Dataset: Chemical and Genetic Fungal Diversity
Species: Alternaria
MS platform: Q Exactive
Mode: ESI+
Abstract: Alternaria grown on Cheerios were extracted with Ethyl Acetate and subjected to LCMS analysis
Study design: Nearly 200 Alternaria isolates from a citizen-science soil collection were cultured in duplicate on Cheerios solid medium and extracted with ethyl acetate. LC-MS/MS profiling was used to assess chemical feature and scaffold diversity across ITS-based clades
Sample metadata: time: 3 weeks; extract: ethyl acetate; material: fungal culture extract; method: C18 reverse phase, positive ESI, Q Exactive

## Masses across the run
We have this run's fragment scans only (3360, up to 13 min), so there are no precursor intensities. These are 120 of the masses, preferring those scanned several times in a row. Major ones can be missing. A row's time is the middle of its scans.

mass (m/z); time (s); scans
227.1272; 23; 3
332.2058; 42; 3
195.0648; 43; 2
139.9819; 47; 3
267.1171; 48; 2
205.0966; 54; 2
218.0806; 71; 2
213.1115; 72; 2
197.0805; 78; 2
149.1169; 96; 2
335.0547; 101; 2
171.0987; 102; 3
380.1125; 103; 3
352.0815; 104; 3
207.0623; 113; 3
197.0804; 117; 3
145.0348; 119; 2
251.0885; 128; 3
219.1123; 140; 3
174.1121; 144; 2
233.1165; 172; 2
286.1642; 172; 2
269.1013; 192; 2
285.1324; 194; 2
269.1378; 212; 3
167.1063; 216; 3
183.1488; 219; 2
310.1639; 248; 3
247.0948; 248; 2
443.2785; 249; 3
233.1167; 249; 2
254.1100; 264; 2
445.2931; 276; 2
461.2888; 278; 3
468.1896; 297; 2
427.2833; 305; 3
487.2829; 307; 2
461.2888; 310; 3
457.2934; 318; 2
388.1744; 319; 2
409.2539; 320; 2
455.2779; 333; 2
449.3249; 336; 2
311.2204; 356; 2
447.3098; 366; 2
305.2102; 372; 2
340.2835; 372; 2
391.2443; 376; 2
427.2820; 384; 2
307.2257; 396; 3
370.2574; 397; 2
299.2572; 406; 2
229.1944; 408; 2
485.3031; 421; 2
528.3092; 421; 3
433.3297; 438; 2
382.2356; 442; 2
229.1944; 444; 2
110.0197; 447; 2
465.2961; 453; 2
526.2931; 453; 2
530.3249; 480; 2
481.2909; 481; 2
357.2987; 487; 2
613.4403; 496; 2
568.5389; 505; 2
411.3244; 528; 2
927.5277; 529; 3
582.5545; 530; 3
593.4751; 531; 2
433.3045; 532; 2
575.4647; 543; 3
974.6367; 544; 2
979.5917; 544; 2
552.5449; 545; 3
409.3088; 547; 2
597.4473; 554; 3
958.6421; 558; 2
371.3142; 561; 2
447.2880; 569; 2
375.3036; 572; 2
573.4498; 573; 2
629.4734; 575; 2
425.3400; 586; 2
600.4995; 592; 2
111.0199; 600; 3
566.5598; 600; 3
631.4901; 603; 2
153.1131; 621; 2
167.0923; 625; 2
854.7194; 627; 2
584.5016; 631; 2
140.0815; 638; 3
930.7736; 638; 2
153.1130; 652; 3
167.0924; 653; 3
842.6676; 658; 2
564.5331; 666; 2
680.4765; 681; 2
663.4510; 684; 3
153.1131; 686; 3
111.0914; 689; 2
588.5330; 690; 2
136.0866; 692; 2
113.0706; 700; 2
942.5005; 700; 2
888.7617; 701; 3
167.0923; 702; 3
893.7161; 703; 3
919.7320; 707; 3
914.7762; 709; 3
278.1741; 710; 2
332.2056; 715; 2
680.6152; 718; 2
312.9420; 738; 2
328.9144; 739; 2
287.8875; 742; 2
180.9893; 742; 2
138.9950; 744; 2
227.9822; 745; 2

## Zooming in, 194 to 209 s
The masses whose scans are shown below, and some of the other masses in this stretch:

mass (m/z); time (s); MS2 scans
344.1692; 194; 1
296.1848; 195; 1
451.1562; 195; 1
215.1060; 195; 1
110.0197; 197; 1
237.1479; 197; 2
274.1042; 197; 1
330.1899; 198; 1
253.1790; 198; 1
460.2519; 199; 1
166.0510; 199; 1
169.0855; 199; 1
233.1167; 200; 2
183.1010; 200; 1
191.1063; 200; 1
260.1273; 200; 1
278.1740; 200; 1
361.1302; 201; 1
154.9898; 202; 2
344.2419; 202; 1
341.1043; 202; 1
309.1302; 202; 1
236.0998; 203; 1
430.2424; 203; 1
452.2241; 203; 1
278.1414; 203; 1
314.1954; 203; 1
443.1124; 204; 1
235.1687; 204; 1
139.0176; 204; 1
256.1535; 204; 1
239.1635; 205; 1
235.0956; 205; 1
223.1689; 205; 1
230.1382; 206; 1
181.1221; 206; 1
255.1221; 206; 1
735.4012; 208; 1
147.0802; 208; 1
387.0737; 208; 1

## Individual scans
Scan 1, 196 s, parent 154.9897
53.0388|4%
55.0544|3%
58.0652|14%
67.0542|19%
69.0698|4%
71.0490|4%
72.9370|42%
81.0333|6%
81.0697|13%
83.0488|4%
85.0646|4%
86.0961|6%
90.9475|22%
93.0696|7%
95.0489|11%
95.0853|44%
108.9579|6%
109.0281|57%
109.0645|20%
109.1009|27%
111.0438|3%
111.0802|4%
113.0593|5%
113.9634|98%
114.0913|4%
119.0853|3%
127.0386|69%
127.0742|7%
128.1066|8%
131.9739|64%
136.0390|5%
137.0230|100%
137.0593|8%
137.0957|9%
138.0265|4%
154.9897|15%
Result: Reads as iron adduct ion (FeC4H7N2O+). (p = 0.93)

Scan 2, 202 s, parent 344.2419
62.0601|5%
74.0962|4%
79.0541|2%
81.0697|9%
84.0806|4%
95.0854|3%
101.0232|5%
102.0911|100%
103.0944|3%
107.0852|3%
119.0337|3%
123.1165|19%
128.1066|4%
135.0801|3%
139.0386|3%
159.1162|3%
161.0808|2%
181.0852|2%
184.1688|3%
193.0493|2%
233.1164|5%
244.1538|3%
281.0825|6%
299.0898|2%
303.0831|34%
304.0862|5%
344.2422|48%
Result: Ion C18H34NO5+, likely [M+H]+ of C18H33NO5; structure open. This scan alone may not settle the call. (p = 0.92).
Assigned peaks:
- 344.2422 = precursor
- 128.1066 = C7H14NO+
- 123.1165 = C9H15+
- 102.0911 = C5H12NO+
- 101.0232 = C4H5O3+
- 84.0806 = C5H10N+
- 81.0697 = C6H9+
- 74.0962 = C4H12N+
- 62.0601 = C2H8NO+
Ranked candidates for C18H33NO5 [M+H]+:
- CC(C)OC(=O)CCC(=O)OCCN1C(C)(C)CC(O)CC1(C)C (in silico) (0.07)
- COC(C)C(=O)CCC(=O)OCCN1C(C)(C)CC(O)CC1(C)C (0.05)
- CCCOC(=O)CCC(=O)OCCN1C(C)(C)CC(O)CC1(C)C (in silico) (0.04)
- something else (0.84)

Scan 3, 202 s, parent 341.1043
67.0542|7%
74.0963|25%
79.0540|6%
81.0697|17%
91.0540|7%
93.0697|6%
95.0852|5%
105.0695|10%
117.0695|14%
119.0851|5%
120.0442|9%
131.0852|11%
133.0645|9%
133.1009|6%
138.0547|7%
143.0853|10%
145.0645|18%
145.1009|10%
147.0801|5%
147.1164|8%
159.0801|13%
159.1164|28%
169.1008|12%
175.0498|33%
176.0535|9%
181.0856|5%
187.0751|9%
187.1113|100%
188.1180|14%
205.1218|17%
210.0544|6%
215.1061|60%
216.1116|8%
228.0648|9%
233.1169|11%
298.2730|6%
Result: Best ion formula, uncertain: C16H21O6S+. (p = 0.57).
Assigned peaks:
- 233.1169 = C14H17O3+
- 215.1061 = C14H15O2+
- 205.1218 = C13H17O2+
- 187.1113 = C13H15O+
- 187.0751 = C12H11O2+
- 181.0856 = C10H13O3+
- 169.1008 = C13H13+
- 159.1164 = C12H15+
- 159.0801 = C11H11O+
- 147.1164 = C11H15+
- 147.0801 = C10H11O+
- 145.1009 = C11H13+
- 145.0645 = C10H9O+
- 143.0853 = C11H11+
- 133.1009 = C10H13+
- 133.0645 = C9H9O+
- 131.0852 = C10H11+
- 119.0851 = C9H11+
- 117.0695 = C9H9+
- 105.0695 = C8H9+
- 95.0852 = C7H11+
- 93.0697 = C7H9+
- 91.0540 = C7H7+
- 81.0697 = C6H9+
- 79.0540 = C6H7+
- 67.0542 = C5H7+

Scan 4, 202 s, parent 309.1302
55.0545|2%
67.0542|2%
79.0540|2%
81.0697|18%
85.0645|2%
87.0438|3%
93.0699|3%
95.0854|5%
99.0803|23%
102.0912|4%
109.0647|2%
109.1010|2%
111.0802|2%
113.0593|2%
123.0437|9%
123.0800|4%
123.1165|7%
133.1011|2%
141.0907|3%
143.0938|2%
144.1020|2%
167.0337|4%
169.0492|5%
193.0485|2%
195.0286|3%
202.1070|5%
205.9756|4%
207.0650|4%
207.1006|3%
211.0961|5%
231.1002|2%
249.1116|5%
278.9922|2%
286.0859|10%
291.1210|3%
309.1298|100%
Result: Ion C14H22NaO6+, likely [M+Na]+ of C14H22O6; structure open. This scan alone may not settle the call. (p = 0.70).
Assigned peaks:
- 309.1298 = precursor
- 249.1116 = C14H17O4+
- 231.1002 = C14H15O3+
- 211.0961 = C11H15O4+ loss of C3H7NaO2
- 207.1006 = C12H15O3+
- 207.0650 = C11H11O4+
- 169.0492 = C8H9O4+
- 167.0337 = C8H7O4+
- 141.0907 = C8H13O2+
- 133.1011 = C10H13+
- 123.1165 = C9H15+
- 123.0800 = C8H11O+
- 123.0437 = C7H7O2+
- 113.0593 = C6H9O2+
- 111.0802 = C7H11O+
- 109.1010 = C8H13+
- 109.0647 = C7H9O+
- 99.0803 = C6H11O+
- 95.0854 = C7H11+
- 93.0699 = C7H9+
- 87.0438 = C4H7O2+
- 85.0645 = C5H9O+
- 81.0697 = C6H9+
- 79.0540 = C6H7+
- 67.0542 = C5H7+
- 55.0545 = C4H7+

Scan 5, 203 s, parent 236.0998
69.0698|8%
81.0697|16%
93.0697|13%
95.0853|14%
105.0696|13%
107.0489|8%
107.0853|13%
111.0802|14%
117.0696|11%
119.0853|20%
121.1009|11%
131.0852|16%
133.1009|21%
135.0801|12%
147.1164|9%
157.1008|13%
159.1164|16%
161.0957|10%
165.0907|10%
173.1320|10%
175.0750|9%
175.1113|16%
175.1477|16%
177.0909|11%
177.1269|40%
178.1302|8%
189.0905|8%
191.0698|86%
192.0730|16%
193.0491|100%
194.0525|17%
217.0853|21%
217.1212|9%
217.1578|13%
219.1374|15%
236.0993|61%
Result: Best ion formula, uncertain: C13H15O4+. What was isolated is the M+1 isotope of that ion. (p = 0.80)

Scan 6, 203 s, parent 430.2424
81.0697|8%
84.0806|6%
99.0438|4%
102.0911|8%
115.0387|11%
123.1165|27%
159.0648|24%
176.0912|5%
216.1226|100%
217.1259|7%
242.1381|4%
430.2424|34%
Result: Composition C21H36NO8+; not identified further. (p = 0.99).
Assigned peaks:
- 430.2424 = precursor
- 216.1226 = C10H18NO4+
- 176.0912 = C7H14NO4+
- 159.0648 = C7H11O4+
- 123.1165 = C9H15+
- 115.0387 = C5H7O3+
- 102.0911 = C5H12NO+
- 99.0438 = C5H7O2+
- 84.0806 = C5H10N+
- 81.0697 = C6H9+

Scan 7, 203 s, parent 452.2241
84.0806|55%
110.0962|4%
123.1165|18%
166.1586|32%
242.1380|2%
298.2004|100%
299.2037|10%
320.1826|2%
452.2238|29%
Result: [M+Na]+ of C21H35NO8; best candidate, uncertain: COC(=O)CCC(=O)OCCN1C(C)(C)CC(OC(=O)CCC(=O)OC)CC1(C)C. (p = 0.52).
Assigned peaks:
- 452.2238 = precursor
- 298.2004 = C16H28NO4+
- 166.1586 = C11H20N+
- 123.1165 = C9H15+
- 110.0962 = C7H12N+
- 84.0806 = C5H10N+
Ranked candidates for C21H35NO8 [M+Na]+:
- COC(=O)CCC(=O)OCCN1C(C)(C)CC(OC(=O)CCC(=O)OC)CC1(C)C (0.52)
- something else (0.48)

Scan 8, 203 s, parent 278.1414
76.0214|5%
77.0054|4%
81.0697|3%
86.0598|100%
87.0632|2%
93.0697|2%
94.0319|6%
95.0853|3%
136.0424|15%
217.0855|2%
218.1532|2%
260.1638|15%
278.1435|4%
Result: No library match. Candidate ion formulas, none certain: C12H24NO4S+ 0.57. Top candidate: [M+H]+ of C12H23NO4S. Assuming C12H24NO4S+: peaks explained: 136.0424 C4H10NO2S+, 94.0319 C2H8NOS+, 86.0598 C4H8NO+, 76.0214 C2H6NS+.

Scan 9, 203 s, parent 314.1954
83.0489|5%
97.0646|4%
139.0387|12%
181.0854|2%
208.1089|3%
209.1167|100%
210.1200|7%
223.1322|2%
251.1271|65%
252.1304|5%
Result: Ion C16H28NO5+, likely [M+NH4]+ of C16H24O5; structure open. (p = 0.83).
Assigned peaks:
- 251.1271 = C14H19O4+
- 209.1167 = C12H17O3+
- 139.0387 = C7H7O3+
- 97.0646 = C6H9O+
- 83.0489 = C5H7O+

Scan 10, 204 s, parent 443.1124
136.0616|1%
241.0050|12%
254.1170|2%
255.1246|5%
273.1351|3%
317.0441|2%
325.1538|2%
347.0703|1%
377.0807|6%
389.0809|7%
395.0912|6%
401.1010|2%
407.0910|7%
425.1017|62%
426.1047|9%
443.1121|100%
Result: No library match. Candidate ion formulas, none certain: C20H25Cl2N2O5+ 0.13. Losses from the precursor: H2O to 425.1017, 2 H2O to 407.0910, 3 H2O to 389.0809.

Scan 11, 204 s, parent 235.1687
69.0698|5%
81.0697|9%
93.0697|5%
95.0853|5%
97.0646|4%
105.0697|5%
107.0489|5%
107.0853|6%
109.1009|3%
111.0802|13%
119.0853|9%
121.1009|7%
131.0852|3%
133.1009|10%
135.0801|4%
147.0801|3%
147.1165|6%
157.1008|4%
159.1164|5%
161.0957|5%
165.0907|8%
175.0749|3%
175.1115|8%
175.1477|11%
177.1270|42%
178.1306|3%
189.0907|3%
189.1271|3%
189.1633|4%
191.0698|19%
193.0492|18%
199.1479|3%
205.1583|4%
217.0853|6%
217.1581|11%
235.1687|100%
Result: Composition C15H23O2+; not identified further. (p = 1.00).
Assigned peaks:
- 235.1687 = precursor
- 217.1581 = C15H21O+ loss of H2O
- 205.1583 = C14H21O+ loss of CH2O
- 199.1479 = C15H19+ loss of 2 H2O
- 189.1633 = C14H21+ loss of CH2O2
- 189.1271 = C13H17O+ loss of C2H6O
- 177.1270 = C12H17O+ loss of C3H6O
- 175.1477 = C13H19+ loss of C2H4O2
- 175.1115 = C12H15O+ loss of C3H8O
- 165.0907 = C10H13O2+ loss of C5H10
- 161.0957 = C11H13O+ loss of C4H10O
- 159.1164 = C12H15+ loss of C3H8O2
- 157.1008 = C12H13+
- 147.1165 = C11H15+ loss of C4H8O2
- 147.0801 = C10H11O+ loss of C5H12O
- 135.0801 = C9H11O+
- 133.1009 = C10H13+
- 131.0852 = C10H11+
- 119.0853 = C9H11+
- 111.0802 = C7H11O+
- 109.1009 = C8H13+
- 107.0853 = C8H11+
- 107.0489 = C7H7O+
- 105.0697 = C8H9+
- 97.0646 = C6H9O+
- 95.0853 = C7H11+
- 93.0697 = C7H9+
- 81.0697 = C6H9+
- 69.0698 = C5H9+

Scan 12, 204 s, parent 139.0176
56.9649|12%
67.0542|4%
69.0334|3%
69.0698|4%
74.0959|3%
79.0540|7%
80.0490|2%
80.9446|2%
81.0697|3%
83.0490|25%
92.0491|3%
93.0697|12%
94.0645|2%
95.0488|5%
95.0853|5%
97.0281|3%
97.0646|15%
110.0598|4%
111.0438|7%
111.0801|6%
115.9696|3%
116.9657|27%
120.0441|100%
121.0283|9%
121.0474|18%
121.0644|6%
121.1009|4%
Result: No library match. Formula: undetermined.

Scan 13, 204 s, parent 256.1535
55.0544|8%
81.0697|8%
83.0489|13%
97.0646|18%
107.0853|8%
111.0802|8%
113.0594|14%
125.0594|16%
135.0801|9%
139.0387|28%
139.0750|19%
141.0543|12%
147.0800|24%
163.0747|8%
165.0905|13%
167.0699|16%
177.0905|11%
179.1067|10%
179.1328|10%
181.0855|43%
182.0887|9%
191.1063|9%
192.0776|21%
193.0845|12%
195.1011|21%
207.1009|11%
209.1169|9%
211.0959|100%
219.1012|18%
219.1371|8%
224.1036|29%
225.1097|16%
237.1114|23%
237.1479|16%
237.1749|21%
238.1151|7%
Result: Best ion formula, uncertain: C13H22NO4+. (p = 0.71).
Assigned peaks:
- 224.1036 = C12H16O4+•
- 211.0959 = C11H15O4+ loss of C2H7N
- 209.1169 = C12H17O3+ loss of CH5NO
- 207.1009 = C12H15O3+
- 195.1011 = C11H15O3+ loss of C2H7NO
- 193.0845 = C11H13O3+
- 192.0776 = C11H12O3+•
- 191.1063 = C12H15O2+
- 181.0855 = C10H13O3+ loss of C3H9NO
- 179.1067 = C11H15O2+ loss of C2H7NO2
- 177.0905 = C11H13O2+
- 167.0699 = C9H11O3+ loss of C4H11NO
- 165.0905 = C10H13O2+ loss of C3H9NO2
- 163.0747 = C10H11O2+
- 147.0800 = C10H11O+
- 141.0543 = C7H9O3+
- 139.0750 = C8H11O2+
- 139.0387 = C7H7O3+
- 135.0801 = C9H11O+
- 125.0594 = C7H9O2+
- 113.0594 = C6H9O2+
- 111.0802 = C7H11O+
- 107.0853 = C8H11+
- 97.0646 = C6H9O+
- 83.0489 = C5H7O+
- 81.0697 = C6H9+
- 55.0544 = C4H7+

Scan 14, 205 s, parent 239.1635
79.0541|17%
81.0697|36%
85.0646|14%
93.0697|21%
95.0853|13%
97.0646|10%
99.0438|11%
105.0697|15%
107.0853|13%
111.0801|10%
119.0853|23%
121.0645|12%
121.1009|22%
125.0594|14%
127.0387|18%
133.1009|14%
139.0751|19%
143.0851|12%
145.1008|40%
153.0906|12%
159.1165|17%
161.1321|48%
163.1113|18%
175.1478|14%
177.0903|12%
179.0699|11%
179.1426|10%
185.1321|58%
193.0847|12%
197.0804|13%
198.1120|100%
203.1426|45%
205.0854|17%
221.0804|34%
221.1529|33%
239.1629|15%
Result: Composition C14H23O3+; not identified further. (p = 1.00).
Assigned peaks:
- 239.1629 = precursor
- 221.1529 = C14H21O2+ loss of H2O
- 203.1426 = C14H19O+ loss of 2 H2O
- 185.1321 = C14H17+ loss of 3 H2O
- 179.1426 = C12H19O+ loss of C2H4O2
- 177.0903 = C11H13O2+
- 175.1478 = C13H19+ loss of CH2O2 + H2O
- 163.1113 = C11H15O+ loss of C3H8O2
- 161.1321 = C12H17+ loss of C2H6O3
- 159.1165 = C12H15+
- 153.0906 = C9H13O2+ loss of C5H10O
- 145.1008 = C11H13+
- 143.0851 = C11H11+
- 139.0751 = C8H11O2+
- 133.1009 = C10H13+
- 127.0387 = C6H7O3+
- 125.0594 = C7H9O2+
- 121.0645 = C8H9O+
- 119.0853 = C9H11+
- 111.0801 = C7H11O+
- 107.0853 = C8H11+
- 105.0697 = C8H9+
- 99.0438 = C5H7O2+
- 97.0646 = C6H9O+
- 95.0853 = C7H11+
- 93.0697 = C7H9+
- 85.0646 = C5H9O+
- 81.0697 = C6H9+
- 79.0541 = C6H7+

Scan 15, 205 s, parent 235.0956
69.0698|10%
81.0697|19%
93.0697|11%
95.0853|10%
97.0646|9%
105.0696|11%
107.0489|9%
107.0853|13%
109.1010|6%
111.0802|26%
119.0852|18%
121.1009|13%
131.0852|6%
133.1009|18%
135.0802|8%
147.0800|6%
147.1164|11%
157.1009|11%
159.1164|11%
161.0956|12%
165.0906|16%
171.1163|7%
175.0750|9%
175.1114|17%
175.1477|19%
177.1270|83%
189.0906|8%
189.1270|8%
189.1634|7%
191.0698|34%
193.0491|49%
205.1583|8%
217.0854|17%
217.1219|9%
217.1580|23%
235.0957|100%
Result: Composition C13H15O4+; not identified further. (p = 0.99).
Assigned peaks:
- 235.0957 = precursor
- 217.0854 = C13H13O3+ loss of H2O
- 193.0491 = C10H9O4+ loss of C3H6
- 191.0698 = C11H11O3+ loss of C2H4O
- 189.0906 = C12H13O2+ loss of CH2O2
- 175.0750 = C11H11O2+ loss of C2H4O2
- 165.0906 = C10H13O2+ loss of C3H2O2
- 161.0956 = C11H13O+ loss of C2H2O3
- 157.1009 = C12H13+ loss of CH2O4
- 147.1164 = C11H15+ loss of C2O4
- 147.0800 = C10H11O+ loss of C3H4O3
- 135.0802 = C9H11O+
- 133.1009 = C10H13+
- 131.0852 = C10H11+
- 119.0852 = C9H11+
- 111.0802 = C7H11O+
- 107.0853 = C8H11+
- 107.0489 = C7H7O+
- 105.0696 = C8H9+
- 97.0646 = C6H9O+
- 95.0853 = C7H11+
- 93.0697 = C7H9+
- 81.0697 = C6H9+
- 69.0698 = C5H9+

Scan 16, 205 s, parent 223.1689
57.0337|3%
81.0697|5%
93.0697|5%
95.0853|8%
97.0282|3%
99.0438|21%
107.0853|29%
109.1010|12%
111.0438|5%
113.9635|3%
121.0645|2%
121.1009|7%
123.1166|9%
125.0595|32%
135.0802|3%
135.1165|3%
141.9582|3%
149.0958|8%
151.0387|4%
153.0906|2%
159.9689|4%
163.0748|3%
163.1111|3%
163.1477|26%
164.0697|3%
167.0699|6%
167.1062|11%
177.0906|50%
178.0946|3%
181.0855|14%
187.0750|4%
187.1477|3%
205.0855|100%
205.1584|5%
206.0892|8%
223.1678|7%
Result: Best ion formula, uncertain: C14H23O2+. Much of the strong signal is not assigned to this ion.

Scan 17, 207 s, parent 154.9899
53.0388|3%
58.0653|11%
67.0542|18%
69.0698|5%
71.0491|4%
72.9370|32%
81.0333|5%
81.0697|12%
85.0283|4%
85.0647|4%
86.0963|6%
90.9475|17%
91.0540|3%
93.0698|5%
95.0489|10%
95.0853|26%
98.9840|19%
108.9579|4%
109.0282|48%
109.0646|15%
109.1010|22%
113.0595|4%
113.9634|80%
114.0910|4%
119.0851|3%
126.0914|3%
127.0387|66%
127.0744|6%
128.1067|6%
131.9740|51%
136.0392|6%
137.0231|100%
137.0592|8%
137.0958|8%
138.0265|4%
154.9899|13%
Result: Reads as iron adduct ion (FeC4H7N2O+). (p = 0.93)

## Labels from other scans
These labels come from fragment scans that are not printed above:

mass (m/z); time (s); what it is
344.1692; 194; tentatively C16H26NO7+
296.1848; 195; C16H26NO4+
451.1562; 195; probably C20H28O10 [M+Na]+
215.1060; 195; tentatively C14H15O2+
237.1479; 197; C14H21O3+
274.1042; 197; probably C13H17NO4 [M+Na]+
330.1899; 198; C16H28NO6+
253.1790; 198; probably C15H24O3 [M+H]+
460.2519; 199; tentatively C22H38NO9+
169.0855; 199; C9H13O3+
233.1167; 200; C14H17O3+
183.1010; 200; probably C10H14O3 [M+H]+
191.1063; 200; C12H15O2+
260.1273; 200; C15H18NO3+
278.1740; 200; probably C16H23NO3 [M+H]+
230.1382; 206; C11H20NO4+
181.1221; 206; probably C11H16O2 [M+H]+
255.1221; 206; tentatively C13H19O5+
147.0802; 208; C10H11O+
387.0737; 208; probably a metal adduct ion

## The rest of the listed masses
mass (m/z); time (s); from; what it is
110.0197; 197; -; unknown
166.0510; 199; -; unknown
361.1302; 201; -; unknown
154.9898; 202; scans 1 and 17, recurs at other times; probably an iron adduct ion (perhaps background, or a peak's tail)
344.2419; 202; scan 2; probably C18H33NO5 [M+H]+
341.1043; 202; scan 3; tentatively C16H21O6S+
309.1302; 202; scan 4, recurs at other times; probably C14H22O6 [M+Na]+ (perhaps background, or a peak's tail)
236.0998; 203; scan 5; perhaps an isotope peak of C13H15O4+
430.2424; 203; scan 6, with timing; probably [M+H]+ of the molecule that gives 452.2241 (C21H35NO8), usually a lab contaminant
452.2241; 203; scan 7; tentatively COC(=O)CCC(=O)OCCN1C(C)(C)CC(OC(=O)CCC(=O)OC)CC1(C)C, C21H35NO8 [M+Na]+, usually a lab contaminant
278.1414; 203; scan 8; unknown
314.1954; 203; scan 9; probably C16H24O5 [M+NH4]+
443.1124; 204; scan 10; unknown
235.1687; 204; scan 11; C15H23O2+
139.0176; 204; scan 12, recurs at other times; unknown (perhaps background, or a peak's tail)
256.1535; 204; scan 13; tentatively C13H22NO4+
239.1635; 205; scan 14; C14H23O3+
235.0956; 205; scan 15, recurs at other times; C13H15O4+ (perhaps background, or a peak's tail)
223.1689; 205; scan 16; tentatively C14H23O2+ (the spectrum may be mixed)
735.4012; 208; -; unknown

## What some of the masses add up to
- At 203 s, 2 masses probably come from one molecule, tentatively COC(=O)CCC(=O)OCCN1C(C)(C)CC(OC(=O)CCC(=O)OC)CC1(C)C (C21H35NO8), usually a lab contaminant: 452.2241 [M+Na]+ and 430.2424 [M+H]+.